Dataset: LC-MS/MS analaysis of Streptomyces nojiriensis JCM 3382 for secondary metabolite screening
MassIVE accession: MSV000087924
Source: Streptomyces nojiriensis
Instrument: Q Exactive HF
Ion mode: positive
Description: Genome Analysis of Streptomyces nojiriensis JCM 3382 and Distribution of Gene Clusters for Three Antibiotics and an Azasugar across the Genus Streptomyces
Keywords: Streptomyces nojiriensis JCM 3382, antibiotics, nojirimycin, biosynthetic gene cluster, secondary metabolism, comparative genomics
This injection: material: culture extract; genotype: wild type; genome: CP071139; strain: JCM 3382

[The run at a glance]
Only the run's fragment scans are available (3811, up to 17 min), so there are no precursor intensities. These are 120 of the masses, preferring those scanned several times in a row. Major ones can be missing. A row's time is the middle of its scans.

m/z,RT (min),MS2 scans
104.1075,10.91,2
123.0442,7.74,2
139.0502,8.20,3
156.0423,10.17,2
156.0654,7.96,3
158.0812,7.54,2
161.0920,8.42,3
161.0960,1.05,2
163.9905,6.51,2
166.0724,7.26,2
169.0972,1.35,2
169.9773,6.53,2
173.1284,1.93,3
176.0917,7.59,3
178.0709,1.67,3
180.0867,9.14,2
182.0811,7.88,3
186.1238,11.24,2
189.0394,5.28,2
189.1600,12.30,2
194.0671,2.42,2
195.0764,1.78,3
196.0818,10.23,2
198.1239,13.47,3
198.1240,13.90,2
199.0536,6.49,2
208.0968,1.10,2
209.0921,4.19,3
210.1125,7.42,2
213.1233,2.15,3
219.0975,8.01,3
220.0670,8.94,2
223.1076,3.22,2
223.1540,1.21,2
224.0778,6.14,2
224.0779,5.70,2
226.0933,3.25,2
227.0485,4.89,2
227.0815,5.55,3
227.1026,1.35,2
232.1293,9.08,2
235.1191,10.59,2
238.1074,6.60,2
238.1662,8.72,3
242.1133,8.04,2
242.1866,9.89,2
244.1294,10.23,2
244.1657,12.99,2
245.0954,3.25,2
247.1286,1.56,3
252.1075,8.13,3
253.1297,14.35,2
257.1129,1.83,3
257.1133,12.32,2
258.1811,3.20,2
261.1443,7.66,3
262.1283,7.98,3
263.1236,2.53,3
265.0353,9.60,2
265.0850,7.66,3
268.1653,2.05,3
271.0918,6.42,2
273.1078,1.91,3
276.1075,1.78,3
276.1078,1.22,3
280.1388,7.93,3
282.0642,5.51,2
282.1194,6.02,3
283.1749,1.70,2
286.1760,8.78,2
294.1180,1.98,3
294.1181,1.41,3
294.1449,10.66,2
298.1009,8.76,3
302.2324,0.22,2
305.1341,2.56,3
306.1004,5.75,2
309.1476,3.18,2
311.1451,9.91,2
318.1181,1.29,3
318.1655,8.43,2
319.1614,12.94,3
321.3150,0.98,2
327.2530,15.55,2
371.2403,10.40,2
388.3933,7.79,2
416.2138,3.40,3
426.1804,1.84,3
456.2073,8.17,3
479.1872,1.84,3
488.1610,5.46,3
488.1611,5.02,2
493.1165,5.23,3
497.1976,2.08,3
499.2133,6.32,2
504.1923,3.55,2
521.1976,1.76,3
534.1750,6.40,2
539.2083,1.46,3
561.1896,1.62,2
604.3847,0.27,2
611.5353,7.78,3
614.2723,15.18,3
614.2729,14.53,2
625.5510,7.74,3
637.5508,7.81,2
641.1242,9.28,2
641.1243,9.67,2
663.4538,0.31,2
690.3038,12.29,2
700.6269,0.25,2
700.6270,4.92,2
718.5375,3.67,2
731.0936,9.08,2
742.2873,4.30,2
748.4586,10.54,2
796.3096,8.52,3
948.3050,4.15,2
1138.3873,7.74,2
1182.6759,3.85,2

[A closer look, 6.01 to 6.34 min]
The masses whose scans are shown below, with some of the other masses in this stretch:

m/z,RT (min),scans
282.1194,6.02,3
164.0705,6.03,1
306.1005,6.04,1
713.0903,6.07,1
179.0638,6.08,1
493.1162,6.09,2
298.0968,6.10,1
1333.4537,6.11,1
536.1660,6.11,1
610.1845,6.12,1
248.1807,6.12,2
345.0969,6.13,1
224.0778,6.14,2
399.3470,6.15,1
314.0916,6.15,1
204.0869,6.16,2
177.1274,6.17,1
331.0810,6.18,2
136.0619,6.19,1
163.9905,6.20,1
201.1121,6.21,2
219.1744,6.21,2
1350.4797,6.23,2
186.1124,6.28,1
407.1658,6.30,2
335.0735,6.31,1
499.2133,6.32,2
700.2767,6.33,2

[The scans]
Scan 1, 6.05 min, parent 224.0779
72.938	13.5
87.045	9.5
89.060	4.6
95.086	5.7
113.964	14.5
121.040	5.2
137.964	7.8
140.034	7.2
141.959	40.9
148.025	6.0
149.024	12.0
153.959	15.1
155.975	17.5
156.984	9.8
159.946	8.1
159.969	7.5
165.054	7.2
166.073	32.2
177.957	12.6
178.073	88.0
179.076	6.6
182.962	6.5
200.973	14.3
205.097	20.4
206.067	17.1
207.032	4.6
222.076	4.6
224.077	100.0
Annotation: Tentative composition C8H10N5O3+. This spectrum alone may not be enough to confirm it.

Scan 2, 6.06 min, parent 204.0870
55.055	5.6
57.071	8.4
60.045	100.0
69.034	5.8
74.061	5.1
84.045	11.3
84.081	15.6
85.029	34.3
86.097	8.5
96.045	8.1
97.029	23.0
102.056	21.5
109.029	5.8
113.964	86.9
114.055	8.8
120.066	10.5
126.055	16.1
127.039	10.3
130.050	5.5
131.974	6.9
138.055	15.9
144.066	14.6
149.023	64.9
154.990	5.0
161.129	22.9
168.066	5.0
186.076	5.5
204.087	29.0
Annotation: The ion is C8H14NO5+. (p = 0.99).
Peak assignments: 204.087 precursor; 186.076 C8H12NO4+ loss of H2O; 168.066 C8H10NO3+ loss of 2 H2O; 144.066 C6H10NO3+ loss of C2H4O2; 138.055 C7H8NO2+; 130.050 C5H8NO3+ loss of C3H6O2; 127.039 C6H7O3+ loss of C2H7NO2; 126.055 C6H8NO2+ loss of C2H6O3; 120.066 C4H10NO3+ loss of C4H4O2; 114.055 C5H8NO2+ loss of C3H6O3; 109.029 C6H5O2+; 102.056 C4H8NO2+; 97.029 C5H5O2+; 96.045 C5H6NO+; 86.097 C5H12N+; 85.029 C4H5O2+; 84.081 C5H10N+; 84.045 C4H6NO+; 74.061 C3H8NO+; 69.034 C4H5O+; 60.045 C2H6NO+; 57.071 C4H9+; 55.055 C4H7+

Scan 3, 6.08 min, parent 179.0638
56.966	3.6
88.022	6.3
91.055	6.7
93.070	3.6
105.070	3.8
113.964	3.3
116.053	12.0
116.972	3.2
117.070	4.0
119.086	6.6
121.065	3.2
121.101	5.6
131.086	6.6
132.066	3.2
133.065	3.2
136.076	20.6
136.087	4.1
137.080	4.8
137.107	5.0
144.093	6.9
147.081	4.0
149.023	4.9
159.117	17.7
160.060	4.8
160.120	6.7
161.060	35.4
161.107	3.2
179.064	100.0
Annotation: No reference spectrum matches. No confident formula. Fragments with one fitting formula: 131.086 C10H11+, 119.086 C9H11+, 117.070 C9H9+, 105.070 C8H9+, 93.070 C7H9+, 91.055 C7H7+.

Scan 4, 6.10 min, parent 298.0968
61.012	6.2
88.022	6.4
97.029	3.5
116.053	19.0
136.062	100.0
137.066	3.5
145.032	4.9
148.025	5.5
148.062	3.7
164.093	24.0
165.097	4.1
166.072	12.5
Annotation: [M+H]+ of C11H15N5O3S. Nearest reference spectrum 5'-methylthioadenosine, CSCC1OC(n2cnc3c(N)ncnc32)C(O)C1O; the fit is partial, so an isomer is as likely. Belongs to Nucleosides, nucleotides, and analogues / 5-deoxyribonucleosides.
Peak assignments: 145.032 C6H9O2S+; 136.062 C5H6N5+; 97.029 C5H5O2+; 61.012 C2H5S+

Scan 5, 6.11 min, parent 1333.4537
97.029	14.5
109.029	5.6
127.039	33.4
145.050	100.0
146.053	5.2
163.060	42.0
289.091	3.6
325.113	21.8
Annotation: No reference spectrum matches. No confident formula. Fragments with one fitting formula: 127.039 C6H7O3+, 109.029 C6H5O2+, 97.029 C5H5O2+.

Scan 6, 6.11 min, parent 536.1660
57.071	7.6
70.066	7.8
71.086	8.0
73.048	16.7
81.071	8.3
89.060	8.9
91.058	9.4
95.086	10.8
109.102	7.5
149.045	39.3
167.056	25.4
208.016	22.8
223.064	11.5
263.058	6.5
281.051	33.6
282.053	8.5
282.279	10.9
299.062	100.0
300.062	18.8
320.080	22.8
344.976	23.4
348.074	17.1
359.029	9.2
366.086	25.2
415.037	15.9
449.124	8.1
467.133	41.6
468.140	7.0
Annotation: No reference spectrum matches. No confident formula. Fragments with one fitting formula: 149.045 C5H9O5+, 109.102 C8H13+, 95.086 C7H11+, 89.060 C4H9O2+.

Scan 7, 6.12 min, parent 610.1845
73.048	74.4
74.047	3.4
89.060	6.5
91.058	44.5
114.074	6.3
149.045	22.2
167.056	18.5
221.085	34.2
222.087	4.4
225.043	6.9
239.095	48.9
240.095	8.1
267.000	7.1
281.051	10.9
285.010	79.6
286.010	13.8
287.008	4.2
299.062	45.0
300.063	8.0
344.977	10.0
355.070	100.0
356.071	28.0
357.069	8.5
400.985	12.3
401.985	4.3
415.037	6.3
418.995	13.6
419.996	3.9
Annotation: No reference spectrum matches. No confident formula. Fragments with one fitting formula: 149.045 C5H9O5+, 89.060 C4H9O2+.

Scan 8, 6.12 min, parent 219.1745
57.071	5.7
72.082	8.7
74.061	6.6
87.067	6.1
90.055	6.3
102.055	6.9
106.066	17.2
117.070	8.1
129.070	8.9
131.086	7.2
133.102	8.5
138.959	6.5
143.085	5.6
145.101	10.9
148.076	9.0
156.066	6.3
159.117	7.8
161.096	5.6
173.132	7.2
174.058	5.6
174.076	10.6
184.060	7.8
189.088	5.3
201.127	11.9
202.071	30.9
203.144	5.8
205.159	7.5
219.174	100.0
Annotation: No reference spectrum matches. No confident formula. Fragments with one fitting formula: 159.117 C12H15+, 145.101 C11H13+, 133.102 C10H13+, 131.086 C10H11+.

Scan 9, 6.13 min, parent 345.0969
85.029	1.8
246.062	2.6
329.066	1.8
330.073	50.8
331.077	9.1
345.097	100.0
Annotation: The ion is C18H17O7+.

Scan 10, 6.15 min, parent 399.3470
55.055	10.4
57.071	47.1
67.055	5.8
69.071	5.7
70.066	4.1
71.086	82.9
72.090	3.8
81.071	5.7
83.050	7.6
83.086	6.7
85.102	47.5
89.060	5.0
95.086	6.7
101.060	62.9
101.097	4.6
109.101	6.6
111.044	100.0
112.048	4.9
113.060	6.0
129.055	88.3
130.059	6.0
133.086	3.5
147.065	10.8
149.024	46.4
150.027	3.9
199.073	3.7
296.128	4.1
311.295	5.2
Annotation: Likely formula C24H46O4 ([M+H]+, ion C24H47O4+). (p = 0.96). Likely class: Fatty Acyls.
Peak assignments: 311.295 C20H39O2+ loss of C4H8O2; 147.065 C6H11O4+; 129.055 C6H9O3+; 113.060 C6H9O2+; 111.044 C6H7O2+; 109.101 C8H13+; 101.097 C6H13O+; 101.060 C5H9O2+; 95.086 C7H11+; 85.102 C6H13+; 83.086 C6H11+; 83.050 C5H7O+; 81.071 C6H9+; 71.086 C5H11+; 69.071 C5H9+; 67.055 C5H7+; 57.071 C4H9+; 55.055 C4H7+
Chance of each structure for C24H46O4 [M+H]+: bis(7-methyloctyl) hexanedioate, CC(C)CCCCCCOC(=O)CCCCC(=O)OCCCCCCC(C)C: 16%; dinonyl hexanedioate, CCCCCCCCCOC(=O)CCCCC(=O)OCCCCCCCCC: 3%; not listed: 81%

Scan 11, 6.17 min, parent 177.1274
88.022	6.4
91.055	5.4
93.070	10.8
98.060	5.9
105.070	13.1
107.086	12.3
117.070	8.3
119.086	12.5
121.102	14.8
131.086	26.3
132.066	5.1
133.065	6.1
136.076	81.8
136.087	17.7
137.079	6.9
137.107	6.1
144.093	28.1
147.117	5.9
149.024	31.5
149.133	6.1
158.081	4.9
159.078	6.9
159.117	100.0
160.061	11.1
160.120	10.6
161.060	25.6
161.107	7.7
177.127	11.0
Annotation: Likely formula C12H16O ([M+H]+, ion C12H17O+). (p = 0.80).
Peak assignments: 177.127 precursor; 159.117 C12H15+ loss of H2O; 149.133 C11H17+ loss of CO; 147.117 C11H15+ loss of CH2O; 144.093 C11H12+•; 133.065 C9H9O+ loss of C3H8; 131.086 C10H11+ loss of C2H6O; 121.102 C9H13+ loss of C3H4O; 119.086 C9H11+ loss of C3H6O; 117.070 C9H9+ loss of C3H8O; 107.086 C8H11+ loss of C4H6O; 105.070 C8H9+ loss of C4H8O; 93.070 C7H9+ loss of C5H8O; 91.055 C7H7+ loss of C5H10O

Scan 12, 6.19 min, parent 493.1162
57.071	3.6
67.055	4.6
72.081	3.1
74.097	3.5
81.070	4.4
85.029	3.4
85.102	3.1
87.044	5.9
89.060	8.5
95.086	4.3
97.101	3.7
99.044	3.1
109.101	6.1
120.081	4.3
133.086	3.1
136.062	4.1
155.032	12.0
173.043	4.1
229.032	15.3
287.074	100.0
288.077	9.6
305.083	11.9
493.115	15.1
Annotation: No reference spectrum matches. No confident formula. Fragments with one fitting formula: 109.101 C8H13+, 89.060 C4H9O2+, 87.044 C4H7O2+.

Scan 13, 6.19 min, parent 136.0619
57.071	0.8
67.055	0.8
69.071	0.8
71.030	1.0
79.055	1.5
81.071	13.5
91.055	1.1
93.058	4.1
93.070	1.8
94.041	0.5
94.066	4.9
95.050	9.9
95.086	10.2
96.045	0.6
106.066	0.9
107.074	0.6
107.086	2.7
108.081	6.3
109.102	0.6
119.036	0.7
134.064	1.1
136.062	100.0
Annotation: Tentative composition C5H6N5+. This spectrum alone may not be enough to confirm it.

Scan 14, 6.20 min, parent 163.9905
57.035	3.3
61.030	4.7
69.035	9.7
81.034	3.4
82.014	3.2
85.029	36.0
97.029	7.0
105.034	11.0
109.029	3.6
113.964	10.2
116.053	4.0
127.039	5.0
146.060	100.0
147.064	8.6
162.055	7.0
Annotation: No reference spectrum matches. No confident formula.

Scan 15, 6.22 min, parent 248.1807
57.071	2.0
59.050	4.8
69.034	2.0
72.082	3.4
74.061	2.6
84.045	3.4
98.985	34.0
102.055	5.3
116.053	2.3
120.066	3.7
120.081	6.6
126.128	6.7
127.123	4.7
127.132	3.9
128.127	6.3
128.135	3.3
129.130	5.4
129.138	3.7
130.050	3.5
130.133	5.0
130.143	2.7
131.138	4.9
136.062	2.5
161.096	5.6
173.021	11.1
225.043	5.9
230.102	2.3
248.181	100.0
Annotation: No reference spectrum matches. No confident formula. Fragments with one fitting formula: 127.123 C7H15N2+, 126.128 C8H16N+.

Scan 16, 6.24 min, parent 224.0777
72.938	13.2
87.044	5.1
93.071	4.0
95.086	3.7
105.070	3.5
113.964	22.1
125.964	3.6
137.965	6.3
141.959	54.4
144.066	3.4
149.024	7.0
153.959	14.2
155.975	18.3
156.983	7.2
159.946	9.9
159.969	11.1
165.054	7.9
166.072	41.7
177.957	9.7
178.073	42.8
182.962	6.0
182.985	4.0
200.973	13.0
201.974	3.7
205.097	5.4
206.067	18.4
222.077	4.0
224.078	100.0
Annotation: Tentative composition C8H10N5O3+. This spectrum alone may not be enough to confirm it.

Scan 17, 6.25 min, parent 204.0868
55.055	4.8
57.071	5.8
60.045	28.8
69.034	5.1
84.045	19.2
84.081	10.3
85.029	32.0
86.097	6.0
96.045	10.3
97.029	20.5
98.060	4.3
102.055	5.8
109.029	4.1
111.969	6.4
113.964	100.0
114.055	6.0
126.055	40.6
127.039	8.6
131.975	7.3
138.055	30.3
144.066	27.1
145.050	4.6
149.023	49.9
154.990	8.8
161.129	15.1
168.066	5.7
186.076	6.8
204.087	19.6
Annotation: The ion is C8H14NO5+. (p = 0.99).
Peak assignments: 204.087 precursor; 186.076 C8H12NO4+ loss of H2O; 168.066 C8H10NO3+ loss of 2 H2O; 145.050 C6H9O4+ loss of C2H5NO; 144.066 C6H10NO3+ loss of C2H4O2; 138.055 C7H8NO2+; 127.039 C6H7O3+ loss of C2H7NO2; 126.055 C6H8NO2+ loss of C2H6O3; 114.055 C5H8NO2+ loss of C3H6O3; 109.029 C6H5O2+; 102.055 C4H8NO2+; 98.060 C5H8NO+; 97.029 C5H5O2+; 96.045 C5H6NO+; 86.097 C5H12N+; 85.029 C4H5O2+; 84.081 C5H10N+; 84.045 C4H6NO+; 69.034 C4H5O+; 60.045 C2H6NO+; 57.071 C4H9+; 55.055 C4H7+

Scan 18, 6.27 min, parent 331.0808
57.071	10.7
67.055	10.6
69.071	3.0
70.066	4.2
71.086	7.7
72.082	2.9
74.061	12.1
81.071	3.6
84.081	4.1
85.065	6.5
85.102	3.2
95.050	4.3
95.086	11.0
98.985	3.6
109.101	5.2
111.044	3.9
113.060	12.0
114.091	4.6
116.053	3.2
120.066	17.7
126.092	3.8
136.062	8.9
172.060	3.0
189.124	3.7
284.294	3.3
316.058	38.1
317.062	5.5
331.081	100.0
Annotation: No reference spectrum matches. No confident formula. Fragments with one fitting formula: 126.092 C7H12NO+, 120.066 C4H10NO3+, 114.091 C6H12NO+, 113.060 C6H9O2+, 111.044 C6H7O2+, 109.101 C8H13+, 95.086 C7H11+, 95.050 C6H7O+, 85.102 C6H13+, 85.065 C5H9O+, 84.081 C5H10N+, 81.071 C6H9+, 71.086 C5H11+, 70.066 C4H8N+.

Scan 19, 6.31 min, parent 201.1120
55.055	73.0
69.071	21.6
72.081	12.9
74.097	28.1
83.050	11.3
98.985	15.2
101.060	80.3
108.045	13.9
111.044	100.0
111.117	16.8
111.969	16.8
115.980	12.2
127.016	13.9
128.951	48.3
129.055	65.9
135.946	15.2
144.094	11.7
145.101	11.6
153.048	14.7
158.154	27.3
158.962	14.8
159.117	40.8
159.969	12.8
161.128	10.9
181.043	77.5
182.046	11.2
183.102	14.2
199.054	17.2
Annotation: The ion is C10H17O4+.

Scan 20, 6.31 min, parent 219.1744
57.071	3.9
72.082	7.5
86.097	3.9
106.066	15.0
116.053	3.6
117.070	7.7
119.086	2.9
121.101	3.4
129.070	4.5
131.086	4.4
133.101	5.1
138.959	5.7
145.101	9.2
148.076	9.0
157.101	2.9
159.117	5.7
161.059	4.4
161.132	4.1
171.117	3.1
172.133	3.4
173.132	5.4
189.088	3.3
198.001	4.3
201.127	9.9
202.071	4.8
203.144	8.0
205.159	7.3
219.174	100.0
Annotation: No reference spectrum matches. No confident formula. Mass differences fit C2H6O to 173.132. Fragments with one fitting formula: 131.086 C10H11+, 121.101 C9H13+, 119.086 C9H11+, 117.070 C9H9+.

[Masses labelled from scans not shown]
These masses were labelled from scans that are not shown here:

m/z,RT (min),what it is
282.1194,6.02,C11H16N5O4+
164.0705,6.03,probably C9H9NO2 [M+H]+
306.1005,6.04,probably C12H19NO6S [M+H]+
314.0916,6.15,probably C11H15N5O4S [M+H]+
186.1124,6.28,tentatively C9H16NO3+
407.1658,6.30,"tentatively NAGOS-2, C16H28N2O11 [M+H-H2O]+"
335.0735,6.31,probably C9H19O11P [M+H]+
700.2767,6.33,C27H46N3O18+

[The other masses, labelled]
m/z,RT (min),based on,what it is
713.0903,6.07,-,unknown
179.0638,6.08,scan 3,unknown
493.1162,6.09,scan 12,unknown
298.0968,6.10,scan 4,"tentatively 5'-methylthioadenosine or an isomer, C11H15N5O3S [M+H]+"
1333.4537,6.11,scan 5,unknown
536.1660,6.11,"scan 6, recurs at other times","unknown (perhaps background, or a peak's tail)"
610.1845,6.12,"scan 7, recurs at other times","unknown (perhaps background, or a peak's tail)"
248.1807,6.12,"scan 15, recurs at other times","unknown (perhaps background, or a peak's tail)"
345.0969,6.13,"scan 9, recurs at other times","probably C18H17O7+ (perhaps background, or a peak's tail)"
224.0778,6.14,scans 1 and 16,tentatively C8H10N5O3+
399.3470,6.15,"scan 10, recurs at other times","probably C24H46O4 [M+H]+ (perhaps background, or a peak's tail)"
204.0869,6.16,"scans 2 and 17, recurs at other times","C8H14NO5+ (perhaps background, or a peak's tail)"
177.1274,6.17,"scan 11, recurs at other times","probably C12H16O [M+H]+ (perhaps background, or a peak's tail)"
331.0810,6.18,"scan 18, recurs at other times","unknown (perhaps background, or a peak's tail)"
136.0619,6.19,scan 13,tentatively C5H6N5+
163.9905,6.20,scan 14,unknown
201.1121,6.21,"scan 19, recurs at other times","probably C10H17O4+ (perhaps background, or a peak's tail)"
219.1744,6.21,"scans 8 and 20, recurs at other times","unknown (perhaps background, or a peak's tail)"
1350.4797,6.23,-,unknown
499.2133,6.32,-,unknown